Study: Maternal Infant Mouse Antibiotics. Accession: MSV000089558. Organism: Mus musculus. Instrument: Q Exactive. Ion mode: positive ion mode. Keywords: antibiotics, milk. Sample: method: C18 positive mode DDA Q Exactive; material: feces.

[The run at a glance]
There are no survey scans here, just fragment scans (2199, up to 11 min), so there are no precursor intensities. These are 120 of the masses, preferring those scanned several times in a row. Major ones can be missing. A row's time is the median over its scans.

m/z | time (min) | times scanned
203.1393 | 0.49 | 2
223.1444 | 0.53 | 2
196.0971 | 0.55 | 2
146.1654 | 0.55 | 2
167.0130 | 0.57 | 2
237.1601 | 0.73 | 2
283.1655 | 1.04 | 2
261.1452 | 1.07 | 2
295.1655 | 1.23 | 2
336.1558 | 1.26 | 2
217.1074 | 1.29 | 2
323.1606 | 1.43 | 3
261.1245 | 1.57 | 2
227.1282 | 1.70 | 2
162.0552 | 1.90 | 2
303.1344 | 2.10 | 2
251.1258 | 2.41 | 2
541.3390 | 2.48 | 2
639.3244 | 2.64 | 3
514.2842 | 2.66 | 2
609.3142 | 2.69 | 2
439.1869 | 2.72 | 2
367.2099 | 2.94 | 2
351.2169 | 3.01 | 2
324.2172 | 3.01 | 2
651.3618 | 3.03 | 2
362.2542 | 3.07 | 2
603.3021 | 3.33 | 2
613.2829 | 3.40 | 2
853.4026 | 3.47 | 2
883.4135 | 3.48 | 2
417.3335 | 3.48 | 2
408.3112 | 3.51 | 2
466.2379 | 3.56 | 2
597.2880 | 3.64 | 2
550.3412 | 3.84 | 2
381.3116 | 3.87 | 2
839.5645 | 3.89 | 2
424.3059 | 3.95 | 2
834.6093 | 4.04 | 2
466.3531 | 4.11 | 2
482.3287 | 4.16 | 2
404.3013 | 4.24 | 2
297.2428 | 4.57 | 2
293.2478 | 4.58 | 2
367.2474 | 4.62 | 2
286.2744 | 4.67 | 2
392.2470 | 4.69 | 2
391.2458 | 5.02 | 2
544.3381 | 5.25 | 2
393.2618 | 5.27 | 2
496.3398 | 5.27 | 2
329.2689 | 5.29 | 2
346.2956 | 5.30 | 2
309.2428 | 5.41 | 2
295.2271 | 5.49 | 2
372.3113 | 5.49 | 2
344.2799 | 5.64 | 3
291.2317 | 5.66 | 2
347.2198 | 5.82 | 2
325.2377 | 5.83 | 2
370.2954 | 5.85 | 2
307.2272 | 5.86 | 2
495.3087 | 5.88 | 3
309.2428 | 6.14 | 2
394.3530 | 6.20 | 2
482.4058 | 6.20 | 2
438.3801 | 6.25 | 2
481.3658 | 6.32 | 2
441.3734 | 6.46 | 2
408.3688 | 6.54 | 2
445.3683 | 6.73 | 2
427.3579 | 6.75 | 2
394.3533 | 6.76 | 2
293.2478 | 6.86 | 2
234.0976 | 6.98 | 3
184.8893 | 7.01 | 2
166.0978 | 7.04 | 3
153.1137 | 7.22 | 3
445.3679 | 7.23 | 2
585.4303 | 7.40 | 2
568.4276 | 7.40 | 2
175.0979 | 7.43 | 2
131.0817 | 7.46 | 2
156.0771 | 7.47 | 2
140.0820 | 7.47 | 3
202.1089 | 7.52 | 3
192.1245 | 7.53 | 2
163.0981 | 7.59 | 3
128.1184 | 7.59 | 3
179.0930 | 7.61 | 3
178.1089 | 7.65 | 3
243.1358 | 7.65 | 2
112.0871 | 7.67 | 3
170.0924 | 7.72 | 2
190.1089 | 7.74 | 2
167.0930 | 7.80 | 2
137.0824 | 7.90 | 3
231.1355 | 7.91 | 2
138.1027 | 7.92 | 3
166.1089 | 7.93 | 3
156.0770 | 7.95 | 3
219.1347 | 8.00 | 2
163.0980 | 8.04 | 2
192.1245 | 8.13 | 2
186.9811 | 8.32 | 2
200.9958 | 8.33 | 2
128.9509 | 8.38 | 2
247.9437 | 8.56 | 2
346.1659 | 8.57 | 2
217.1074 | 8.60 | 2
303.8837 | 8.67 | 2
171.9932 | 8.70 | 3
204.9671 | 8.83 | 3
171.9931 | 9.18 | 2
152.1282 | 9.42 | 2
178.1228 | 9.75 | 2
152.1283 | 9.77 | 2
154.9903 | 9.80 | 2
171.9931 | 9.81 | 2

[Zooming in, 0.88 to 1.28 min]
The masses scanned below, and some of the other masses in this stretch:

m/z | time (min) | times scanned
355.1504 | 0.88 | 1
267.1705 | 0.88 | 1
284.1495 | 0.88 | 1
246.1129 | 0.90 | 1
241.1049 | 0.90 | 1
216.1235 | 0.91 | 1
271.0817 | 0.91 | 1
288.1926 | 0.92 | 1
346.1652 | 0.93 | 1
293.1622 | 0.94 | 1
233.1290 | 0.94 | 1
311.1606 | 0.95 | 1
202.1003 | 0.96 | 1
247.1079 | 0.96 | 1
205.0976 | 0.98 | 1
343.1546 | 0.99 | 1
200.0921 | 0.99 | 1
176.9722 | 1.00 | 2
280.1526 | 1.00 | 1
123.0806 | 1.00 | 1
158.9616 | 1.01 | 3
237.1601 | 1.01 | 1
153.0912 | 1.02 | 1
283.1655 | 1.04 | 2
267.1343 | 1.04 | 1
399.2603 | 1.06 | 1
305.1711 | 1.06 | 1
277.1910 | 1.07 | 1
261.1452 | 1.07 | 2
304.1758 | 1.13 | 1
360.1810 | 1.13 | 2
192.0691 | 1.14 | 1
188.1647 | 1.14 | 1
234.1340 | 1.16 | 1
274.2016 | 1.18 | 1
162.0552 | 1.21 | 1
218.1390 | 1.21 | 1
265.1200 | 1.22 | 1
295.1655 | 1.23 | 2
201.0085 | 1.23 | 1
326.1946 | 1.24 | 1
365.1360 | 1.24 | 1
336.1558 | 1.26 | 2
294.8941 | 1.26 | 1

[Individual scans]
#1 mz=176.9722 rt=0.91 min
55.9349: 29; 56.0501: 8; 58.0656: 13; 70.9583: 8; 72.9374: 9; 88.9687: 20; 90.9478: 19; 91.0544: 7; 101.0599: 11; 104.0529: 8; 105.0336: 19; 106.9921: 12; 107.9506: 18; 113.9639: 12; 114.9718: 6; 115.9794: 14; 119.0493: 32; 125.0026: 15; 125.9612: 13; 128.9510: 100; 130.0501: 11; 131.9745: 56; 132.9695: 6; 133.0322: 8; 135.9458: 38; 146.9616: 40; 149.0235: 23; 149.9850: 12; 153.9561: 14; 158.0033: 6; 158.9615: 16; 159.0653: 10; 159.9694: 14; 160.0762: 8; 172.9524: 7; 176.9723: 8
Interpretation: Reads as inorganic or metal-containing ion. Confidence 0.80.

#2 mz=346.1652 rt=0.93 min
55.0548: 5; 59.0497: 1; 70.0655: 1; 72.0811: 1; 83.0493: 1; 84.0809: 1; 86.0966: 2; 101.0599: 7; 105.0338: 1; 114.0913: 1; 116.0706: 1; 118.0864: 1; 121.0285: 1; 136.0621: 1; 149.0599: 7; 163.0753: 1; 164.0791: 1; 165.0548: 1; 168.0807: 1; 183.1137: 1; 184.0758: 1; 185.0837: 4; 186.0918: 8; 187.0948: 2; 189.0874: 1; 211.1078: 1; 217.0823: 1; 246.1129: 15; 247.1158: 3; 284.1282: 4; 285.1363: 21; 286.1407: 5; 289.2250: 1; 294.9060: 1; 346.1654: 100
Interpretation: Best ion formula, uncertain: C19H24NO5+. This scan alone may not settle the call. Confidence 0.71.
Peaks:
m/z 55.0548 C4H7+
m/z 70.0655 C4H8N+
m/z 72.0811 C4H10N+
m/z 83.0493 C5H7O+
m/z 84.0809 C5H10N+
m/z 86.0966 C5H12N+
m/z 101.0599 C5H9O2+
m/z 105.0338 C7H5O+
m/z 116.0706 C5H10NO2+
m/z 118.0864 C5H12NO2+
m/z 149.0599 C9H9O2+
m/z 168.0807 C12H10N+
m/z 184.0758 C12H10NO+
m/z 185.0837 C12H11NO+•
m/z 186.0918 C12H12NO+
m/z 246.1129 C14H16NO3+
m/z 284.1282 C17H18NO3+ (C2H6O2 lost)
m/z 285.1363 C17H19NO3+•
m/z 346.1654 C19H24NO5+ precursor

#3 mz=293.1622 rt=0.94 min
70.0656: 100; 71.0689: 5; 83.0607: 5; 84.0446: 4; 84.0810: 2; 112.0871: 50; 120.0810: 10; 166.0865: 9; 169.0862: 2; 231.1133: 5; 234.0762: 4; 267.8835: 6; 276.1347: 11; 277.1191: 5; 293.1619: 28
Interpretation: Best ion formula, uncertain: C14H21N4O3+. Confidence 0.58.
Peaks:
m/z 70.0656 C4H8N+
m/z 83.0607 C4H7N2+
m/z 84.0446 C4H6NO+
m/z 112.0871 C5H10N3+
m/z 120.0810 C8H10N+
m/z 166.0865 C9H12NO2+
m/z 231.1133 C13H15N2O2+ (CH6N2O lost)
m/z 276.1347 C14H18N3O3+ (NH3 lost)
m/z 293.1619 C14H21N4O3+ precursor

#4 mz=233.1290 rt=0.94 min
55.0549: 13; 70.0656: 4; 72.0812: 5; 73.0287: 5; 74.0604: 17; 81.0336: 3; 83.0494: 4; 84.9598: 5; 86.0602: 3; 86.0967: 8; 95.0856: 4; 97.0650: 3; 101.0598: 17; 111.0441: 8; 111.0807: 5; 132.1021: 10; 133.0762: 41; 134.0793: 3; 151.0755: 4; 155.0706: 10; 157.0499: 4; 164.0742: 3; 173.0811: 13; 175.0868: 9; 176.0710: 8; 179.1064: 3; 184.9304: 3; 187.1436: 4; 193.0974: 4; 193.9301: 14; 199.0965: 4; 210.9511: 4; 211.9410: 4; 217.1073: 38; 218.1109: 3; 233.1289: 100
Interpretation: Best ion formula, uncertain: C13H17N2O2+. May be an in-source fragment. Confidence 0.89.
Peaks:
m/z 55.0549 C4H7+
m/z 70.0656 C4H8N+
m/z 72.0812 C4H10N+
m/z 73.0287 C3H5O2+
m/z 74.0604 C3H8NO+
m/z 81.0336 C5H5O+
m/z 83.0494 C5H7O+
m/z 86.0602 C4H8NO+
m/z 86.0967 C5H12N+
m/z 95.0856 C7H11+
m/z 97.0650 C6H9O+
m/z 101.0598 C5H9O2+
m/z 111.0441 C6H7O2+
m/z 111.0807 C7H11O+
m/z 133.0762 C8H9N2+
m/z 151.0755 C9H11O2+ (C4H6N2 lost)
m/z 175.0868 C10H11N2O+ (C3H6O lost)
m/z 176.0710 C10H10NO2+ (C3H7N lost)
m/z 179.1064 C11H15O2+ (C2H2N2 lost)
m/z 193.0974 C10H13N2O2+ (C3H4 lost)
m/z 233.1289 C13H17N2O2+ precursor

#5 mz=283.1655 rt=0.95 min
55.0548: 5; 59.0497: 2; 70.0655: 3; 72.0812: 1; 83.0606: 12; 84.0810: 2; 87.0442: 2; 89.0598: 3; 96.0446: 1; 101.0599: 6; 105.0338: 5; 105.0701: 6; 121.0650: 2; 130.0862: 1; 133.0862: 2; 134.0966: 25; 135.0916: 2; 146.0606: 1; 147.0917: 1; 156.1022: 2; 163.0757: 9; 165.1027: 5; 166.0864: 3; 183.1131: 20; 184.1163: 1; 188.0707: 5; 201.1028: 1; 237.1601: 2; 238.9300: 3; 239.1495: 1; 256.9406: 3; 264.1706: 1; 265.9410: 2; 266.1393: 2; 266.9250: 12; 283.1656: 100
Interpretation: Best ion formula, uncertain: C14H23N2O4+. Confidence 0.78.
Peaks:
m/z 55.0548 C4H7+
m/z 59.0497 C3H7O+
m/z 70.0655 C4H8N+
m/z 72.0812 C4H10N+
m/z 83.0606 C4H7N2+
m/z 84.0810 C5H10N+
m/z 87.0442 C4H7O2+
m/z 96.0446 C5H6NO+
m/z 101.0599 C5H9O2+
m/z 105.0338 C7H5O+
m/z 105.0701 C8H9+
m/z 121.0650 C8H9O+
m/z 130.0862 C6H12NO2+
m/z 134.0966 C9H12N+
m/z 135.0916 C8H11N2+
m/z 146.0606 C9H8NO+
m/z 147.0917 C9H11N2+
m/z 156.1022 C8H14NO2+
m/z 163.0757 C10H11O2+
m/z 165.1027 C9H13N2O+
m/z 166.0864 C9H12NO2+
m/z 183.1131 C9H15N2O2+
m/z 188.0707 C11H10NO2+
m/z 201.1028 C12H13N2O+
m/z 237.1601 C13H21N2O2+ (CH2O2 lost)
m/z 266.1393 C14H20NO4+ (NH3 lost)
m/z 283.1656 C14H23N2O4+ precursor

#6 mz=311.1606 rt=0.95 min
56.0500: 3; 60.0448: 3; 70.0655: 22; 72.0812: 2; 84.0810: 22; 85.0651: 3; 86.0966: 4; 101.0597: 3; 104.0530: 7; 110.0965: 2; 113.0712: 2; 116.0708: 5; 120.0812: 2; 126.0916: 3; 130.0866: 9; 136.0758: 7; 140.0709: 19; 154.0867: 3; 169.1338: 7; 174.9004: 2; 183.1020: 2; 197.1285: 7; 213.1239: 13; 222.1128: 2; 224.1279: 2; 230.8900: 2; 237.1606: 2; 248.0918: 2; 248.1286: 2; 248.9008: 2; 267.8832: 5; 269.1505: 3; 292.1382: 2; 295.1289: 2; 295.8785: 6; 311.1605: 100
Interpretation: Best ion formula, uncertain: C15H23N2O5+. Confidence 0.76.
Peaks:
m/z 56.0500 C3H6N+
m/z 60.0448 C2H6NO+
m/z 70.0655 C4H8N+
m/z 72.0812 C4H10N+
m/z 84.0810 C5H10N+
m/z 85.0651 C5H9O+
m/z 86.0966 C5H12N+
m/z 101.0597 C5H9O2+
m/z 110.0965 C7H12N+
m/z 113.0712 C5H9N2O+
m/z 116.0708 C5H10NO2+
m/z 120.0812 C8H10N+
m/z 126.0916 C7H12NO+
m/z 130.0866 C6H12NO2+
m/z 136.0758 C8H10NO+
m/z 140.0709 C7H10NO2+
m/z 154.0867 C8H12NO2+
m/z 169.1338 C9H17N2O+
m/z 183.1020 C10H15O3+
m/z 197.1285 C10H17N2O2+
m/z 213.1239 C10H17N2O3+ (C5H6O2 lost)
m/z 222.1128 C12H16NO3+ (C3H7NO2 lost)
m/z 224.1279 C12H18NO3+ (C3H5NO2 lost)
m/z 237.1606 C13H21N2O2+ (C2H2O3 lost)
m/z 248.0918 C13H14NO4+
m/z 248.1286 C14H18NO3+ (CH5NO2 lost)
m/z 269.1505 C13H21N2O4+ (C2H2O lost)
m/z 295.1289 C14H19N2O5+ (CH4 lost)
m/z 311.1605 C15H23N2O5+ precursor

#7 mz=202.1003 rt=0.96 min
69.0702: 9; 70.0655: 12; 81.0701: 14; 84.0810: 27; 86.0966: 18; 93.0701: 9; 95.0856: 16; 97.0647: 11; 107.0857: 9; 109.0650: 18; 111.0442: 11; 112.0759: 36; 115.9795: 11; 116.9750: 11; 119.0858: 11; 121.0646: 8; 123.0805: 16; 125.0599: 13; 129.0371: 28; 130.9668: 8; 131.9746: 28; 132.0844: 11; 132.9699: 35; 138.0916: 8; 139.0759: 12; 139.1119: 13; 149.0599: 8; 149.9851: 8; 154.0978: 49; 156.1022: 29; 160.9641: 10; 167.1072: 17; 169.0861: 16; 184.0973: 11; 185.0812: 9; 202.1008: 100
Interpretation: Precursor loses CH4S to 154.0978. By mass alone: 154.0978 C7H12N3O+, 139.1119 C9H15O+, 138.0916 C8H12NO+, 123.0805 C8H11O+, 112.0759 C6H10NO+, 109.0650 C7H9O+, 107.0857 C8H11+, 97.0647 C6H9O+, 95.0856 C7H11+, 93.0701 C7H9+, 86.0966 C5H12N+, 84.0810 C5H10N+, 81.0701 C6H9+, 70.0655 C4H8N+, 69.0702 C5H9+. Commonly read as 86.0966 (leucine or isoleucine immonium), 84.0810 (lysine or pipecolate immonium), 70.0655 (proline immonium), though other structures fit.

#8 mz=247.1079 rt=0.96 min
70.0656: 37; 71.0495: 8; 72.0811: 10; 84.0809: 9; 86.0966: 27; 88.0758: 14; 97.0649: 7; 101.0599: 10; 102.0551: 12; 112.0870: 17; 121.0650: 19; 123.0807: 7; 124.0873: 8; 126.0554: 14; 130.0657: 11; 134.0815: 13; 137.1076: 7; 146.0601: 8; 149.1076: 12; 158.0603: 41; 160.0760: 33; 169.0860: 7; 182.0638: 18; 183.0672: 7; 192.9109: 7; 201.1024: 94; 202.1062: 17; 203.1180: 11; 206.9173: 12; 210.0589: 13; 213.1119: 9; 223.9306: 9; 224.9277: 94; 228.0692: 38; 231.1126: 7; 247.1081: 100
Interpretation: Ion C13H15N2O3+, likely [M+H]+ of C13H14N2O3; structure open. Confidence 0.75.
Peaks:
m/z 70.0656 C4H8N+
m/z 71.0495 C4H7O+
m/z 72.0811 C4H10N+
m/z 84.0809 C5H10N+
m/z 88.0758 C4H10NO+
m/z 97.0649 C6H9O+
m/z 101.0599 C5H9O2+
m/z 102.0551 C4H8NO2+
m/z 121.0650 C8H9O+
m/z 123.0807 C8H11O+
m/z 126.0554 C6H8NO2+
m/z 130.0657 C9H8N+
m/z 146.0601 C9H8NO+
m/z 149.1076 C9H13N2+ (C4H2O3 lost)
m/z 158.0603 C10H8NO+ (C3H7NO2 lost)
m/z 160.0760 C10H10NO+ (C3H5NO2 lost)
m/z 169.0860 C9H13O3+ (C4H2N2 lost)
m/z 201.1024 C12H13N2O+ (CH2O2 lost)
m/z 203.1180 C12H15N2O+ (CO2 lost)
m/z 247.1081 C13H15N2O3+ precursor

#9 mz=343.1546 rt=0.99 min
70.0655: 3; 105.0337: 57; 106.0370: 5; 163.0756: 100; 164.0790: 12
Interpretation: Tentatively Di(propylene glycol) dibenzoate, CC(COCC(C)OC(=O)c1ccccc1)OC(=O)c1ccccc1 (C20H22O5, [M+H]+). Confidence 0.61. Likely class: Benzene and substituted derivatives.
Peaks:
m/z 105.0337 C7H5O+
m/z 163.0756 C10H11O2+
Ranked candidates for C20H22O5 [M+H]+:
Di(propylene glycol) dibenzoate, CC(COCC(C)OC(=O)c1ccccc1)OC(=O)c1ccccc1 (61%)
2-(2-benzoyloxypropoxy)propyl benzoate, CC(COC(=O)c1ccccc1)OCC(C)OC(=O)c1ccccc1 (11%)
3-(3-benzoyloxypropoxy)propyl benzoate, O=C(OCCCOCCCOC(=O)c1ccccc1)c1ccccc1 (10%)
2-(1-benzoyloxypropan-2-yloxy)propyl benzoate, CC(COC(=O)c1ccccc1)OC(C)COC(=O)c1ccccc1 (9%)
none of these (9%)

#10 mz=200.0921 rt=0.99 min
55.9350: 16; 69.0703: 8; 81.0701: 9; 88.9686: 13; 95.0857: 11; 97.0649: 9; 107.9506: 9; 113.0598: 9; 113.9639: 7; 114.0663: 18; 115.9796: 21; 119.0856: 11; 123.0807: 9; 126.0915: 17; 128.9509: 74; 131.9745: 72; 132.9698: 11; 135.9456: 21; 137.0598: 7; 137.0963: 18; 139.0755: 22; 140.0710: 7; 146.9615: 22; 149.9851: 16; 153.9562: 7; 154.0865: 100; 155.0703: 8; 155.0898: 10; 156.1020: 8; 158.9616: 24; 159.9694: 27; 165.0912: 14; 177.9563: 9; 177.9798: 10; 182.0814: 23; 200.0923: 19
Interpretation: Composition C9H14NO4+; not identified further. This scan alone may not settle the call. Much of the strong signal is not assigned to this ion.

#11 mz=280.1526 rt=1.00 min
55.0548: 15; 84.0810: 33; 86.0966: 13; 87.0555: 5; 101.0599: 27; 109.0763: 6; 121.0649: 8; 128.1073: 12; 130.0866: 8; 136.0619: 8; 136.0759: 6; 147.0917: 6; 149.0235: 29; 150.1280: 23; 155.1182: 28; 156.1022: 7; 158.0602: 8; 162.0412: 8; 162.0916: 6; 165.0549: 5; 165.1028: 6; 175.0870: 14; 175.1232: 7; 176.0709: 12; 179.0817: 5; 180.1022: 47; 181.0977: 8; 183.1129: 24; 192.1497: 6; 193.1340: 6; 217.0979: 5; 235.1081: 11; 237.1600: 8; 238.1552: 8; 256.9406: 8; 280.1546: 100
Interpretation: Best ion formula, uncertain: C15H22NO4+. Confidence 0.59.
Peaks:
m/z 55.0548 C4H7+
m/z 84.0810 C5H10N+
m/z 86.0966 C5H12N+
m/z 101.0599 C5H9O2+
m/z 121.0649 C8H9O+
m/z 128.1073 C7H14NO+
m/z 130.0866 C6H12NO2+
m/z 136.0759 C8H10NO+
m/z 149.0235 C8H5O3+
m/z 150.1280 C10H16N+
m/z 156.1022 C8H14NO2+
m/z 162.0916 C10H12NO+
m/z 165.0549 C9H9O3+
m/z 176.0709 C10H10NO2+
m/z 180.1022 C10H14NO2+
m/z 280.1546 C15H22NO4+ precursor

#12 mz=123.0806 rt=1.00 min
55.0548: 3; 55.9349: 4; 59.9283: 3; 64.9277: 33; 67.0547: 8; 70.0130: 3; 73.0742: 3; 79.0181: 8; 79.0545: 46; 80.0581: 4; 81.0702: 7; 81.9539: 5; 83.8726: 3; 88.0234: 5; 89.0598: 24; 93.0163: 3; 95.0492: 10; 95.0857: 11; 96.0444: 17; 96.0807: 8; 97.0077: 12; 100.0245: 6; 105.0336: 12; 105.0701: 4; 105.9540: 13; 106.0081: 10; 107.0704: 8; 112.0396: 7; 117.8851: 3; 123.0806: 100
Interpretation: Ion C8H11O+, likely [M+H]+ of C8H10O; structure open.

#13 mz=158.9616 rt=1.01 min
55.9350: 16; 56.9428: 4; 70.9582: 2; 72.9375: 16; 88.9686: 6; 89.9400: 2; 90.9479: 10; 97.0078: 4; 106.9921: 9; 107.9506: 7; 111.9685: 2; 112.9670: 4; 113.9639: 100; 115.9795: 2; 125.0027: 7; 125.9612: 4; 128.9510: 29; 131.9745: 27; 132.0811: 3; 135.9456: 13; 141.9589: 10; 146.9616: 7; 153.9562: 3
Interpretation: Reads as salt cluster ion. Confidence 0.80.

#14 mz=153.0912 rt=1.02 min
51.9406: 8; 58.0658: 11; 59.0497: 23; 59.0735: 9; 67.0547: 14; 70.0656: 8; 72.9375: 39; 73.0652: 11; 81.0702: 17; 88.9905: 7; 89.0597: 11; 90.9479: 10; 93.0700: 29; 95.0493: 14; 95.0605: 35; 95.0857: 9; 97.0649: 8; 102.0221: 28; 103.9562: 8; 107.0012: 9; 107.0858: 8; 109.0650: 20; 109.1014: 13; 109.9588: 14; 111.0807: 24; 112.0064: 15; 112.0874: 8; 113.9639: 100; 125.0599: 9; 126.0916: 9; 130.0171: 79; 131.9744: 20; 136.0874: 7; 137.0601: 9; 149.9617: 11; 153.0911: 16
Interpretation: Ion C9H13O2+, likely [M+H]+ of C9H12O2; structure open. Much of the strong signal is not assigned to this ion.

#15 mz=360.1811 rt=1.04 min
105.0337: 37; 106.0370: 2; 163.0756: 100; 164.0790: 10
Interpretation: Tentatively Di(propylene glycol) dibenzoate, CC(COCC(C)OC(=O)c1ccccc1)OC(=O)c1ccccc1 (C20H22O5, [M+NH4]+). Confidence 0.63. Likely class: Benzene and substituted derivatives.
Peaks:
m/z 105.0337 C7H5O+
m/z 163.0756 C10H11O2+
Ranked candidates for C20H22O5 [M+NH4]+:
Di(propylene glycol) dibenzoate, CC(COCC(C)OC(=O)c1ccccc1)OC(=O)c1ccccc1 (63%)
2-(2-benzoyloxypropoxy)propyl benzoate, CC(COC(=O)c1ccccc1)OCC(C)OC(=O)c1ccccc1 (14%)
2-(1-benzoyloxypropan-2-yloxy)propyl benzoate, CC(COC(=O)c1ccccc1)OC(C)COC(=O)c1ccccc1 (6%)
3-(3-benzoyloxypropoxy)propyl benzoate, O=C(OCCCOCCCOC(=O)c1ccccc1)c1ccccc1 (4%)
none of these (13%)

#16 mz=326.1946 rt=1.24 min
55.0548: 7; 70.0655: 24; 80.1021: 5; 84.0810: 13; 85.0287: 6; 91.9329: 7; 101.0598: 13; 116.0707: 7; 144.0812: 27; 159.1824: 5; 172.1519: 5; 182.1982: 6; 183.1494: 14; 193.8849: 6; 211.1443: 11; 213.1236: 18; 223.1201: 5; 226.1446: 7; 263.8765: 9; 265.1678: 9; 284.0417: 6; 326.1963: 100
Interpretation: By mass alone: 144.0812 C10H10N+, 116.0707 C5H10NO2+, 101.0598 C5H9O2+, 85.0287 C4H5O2+, 84.0810 C5H10N+, 70.0655 C4H8N+, 55.0548 C4H7+. Commonly read as 84.0810 (lysine or pipecolate immonium), 70.0655 (proline immonium), though other structures fit.

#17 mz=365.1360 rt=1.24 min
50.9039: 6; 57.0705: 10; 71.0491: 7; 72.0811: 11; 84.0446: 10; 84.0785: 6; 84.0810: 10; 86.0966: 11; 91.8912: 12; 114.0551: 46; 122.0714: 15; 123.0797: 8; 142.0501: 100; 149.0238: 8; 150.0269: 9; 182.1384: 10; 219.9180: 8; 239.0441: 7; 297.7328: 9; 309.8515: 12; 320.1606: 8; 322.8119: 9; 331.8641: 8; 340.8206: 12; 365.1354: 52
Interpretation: By mass alone: 142.0501 C6H8NO3+, 122.0714 C6H8N3+, 114.0551 C5H8NO2+, 86.0966 C5H12N+, 84.0810 C5H10N+, 84.0446 C4H6NO+, 72.0811 C4H10N+, 71.0491 C4H7O+, 57.0705 C4H9+. Ranked ion formulas (unconfirmed): C18H17N6O3+ 0.14.

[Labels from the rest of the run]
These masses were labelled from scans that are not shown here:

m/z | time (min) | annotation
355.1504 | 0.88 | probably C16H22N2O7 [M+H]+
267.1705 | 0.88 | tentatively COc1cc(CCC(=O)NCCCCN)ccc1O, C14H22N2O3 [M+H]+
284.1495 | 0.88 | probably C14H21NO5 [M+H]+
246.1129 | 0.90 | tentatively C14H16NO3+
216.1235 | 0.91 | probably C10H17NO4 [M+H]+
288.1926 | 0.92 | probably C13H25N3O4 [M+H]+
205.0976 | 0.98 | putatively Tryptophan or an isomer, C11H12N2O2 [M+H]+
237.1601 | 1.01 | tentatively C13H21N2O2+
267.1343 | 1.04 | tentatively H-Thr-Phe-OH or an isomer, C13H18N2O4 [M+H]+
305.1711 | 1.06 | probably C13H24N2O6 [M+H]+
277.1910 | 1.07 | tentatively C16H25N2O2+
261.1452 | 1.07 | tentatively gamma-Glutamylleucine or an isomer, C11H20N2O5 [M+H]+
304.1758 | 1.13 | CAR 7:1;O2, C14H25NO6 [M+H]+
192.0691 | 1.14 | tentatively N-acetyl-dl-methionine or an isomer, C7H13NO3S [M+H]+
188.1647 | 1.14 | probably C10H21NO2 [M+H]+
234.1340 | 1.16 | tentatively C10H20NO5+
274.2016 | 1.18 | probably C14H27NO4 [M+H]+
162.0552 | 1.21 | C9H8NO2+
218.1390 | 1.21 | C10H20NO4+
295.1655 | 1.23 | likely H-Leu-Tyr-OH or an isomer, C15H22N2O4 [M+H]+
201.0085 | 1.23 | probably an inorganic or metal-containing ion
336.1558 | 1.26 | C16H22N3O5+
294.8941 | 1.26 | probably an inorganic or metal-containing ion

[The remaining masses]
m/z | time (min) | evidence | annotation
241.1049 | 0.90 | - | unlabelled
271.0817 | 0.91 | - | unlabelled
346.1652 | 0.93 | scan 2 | tentatively C19H24NO5+
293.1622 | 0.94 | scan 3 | tentatively C14H21N4O3+
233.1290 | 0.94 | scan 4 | tentatively C13H17N2O2+
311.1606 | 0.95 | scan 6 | tentatively C15H23N2O5+
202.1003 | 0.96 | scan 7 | unlabelled
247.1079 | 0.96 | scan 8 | probably C13H14N2O3 [M+H]+
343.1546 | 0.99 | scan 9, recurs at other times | tentatively Di(propylene glycol) dibenzoate, C20H22O5 [M+H]+, usually a lab contaminant (perhaps background, or a peak's tail)
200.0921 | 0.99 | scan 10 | probably C9H14NO4+ (the spectrum may be mixed)
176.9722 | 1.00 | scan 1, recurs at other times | probably an inorganic or metal-containing ion (perhaps background, or a peak's tail)
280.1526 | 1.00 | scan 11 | tentatively C15H22NO4+
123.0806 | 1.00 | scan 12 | probably C8H10O [M+H]+
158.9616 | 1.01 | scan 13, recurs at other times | probably a salt cluster ion (perhaps background, or a peak's tail)
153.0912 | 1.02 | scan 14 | probably C9H12O2 [M+H]+ (the spectrum may be mixed)
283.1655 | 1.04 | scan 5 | tentatively C14H23N2O4+
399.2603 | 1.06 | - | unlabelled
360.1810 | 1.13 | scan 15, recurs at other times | tentatively Di(propylene glycol) dibenzoate, C20H22O5 [M+NH4]+, usually a lab contaminant (perhaps background, or a peak's tail)
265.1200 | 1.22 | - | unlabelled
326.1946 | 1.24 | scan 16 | unlabelled
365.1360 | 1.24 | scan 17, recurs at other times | unlabelled (perhaps background, or a peak's tail)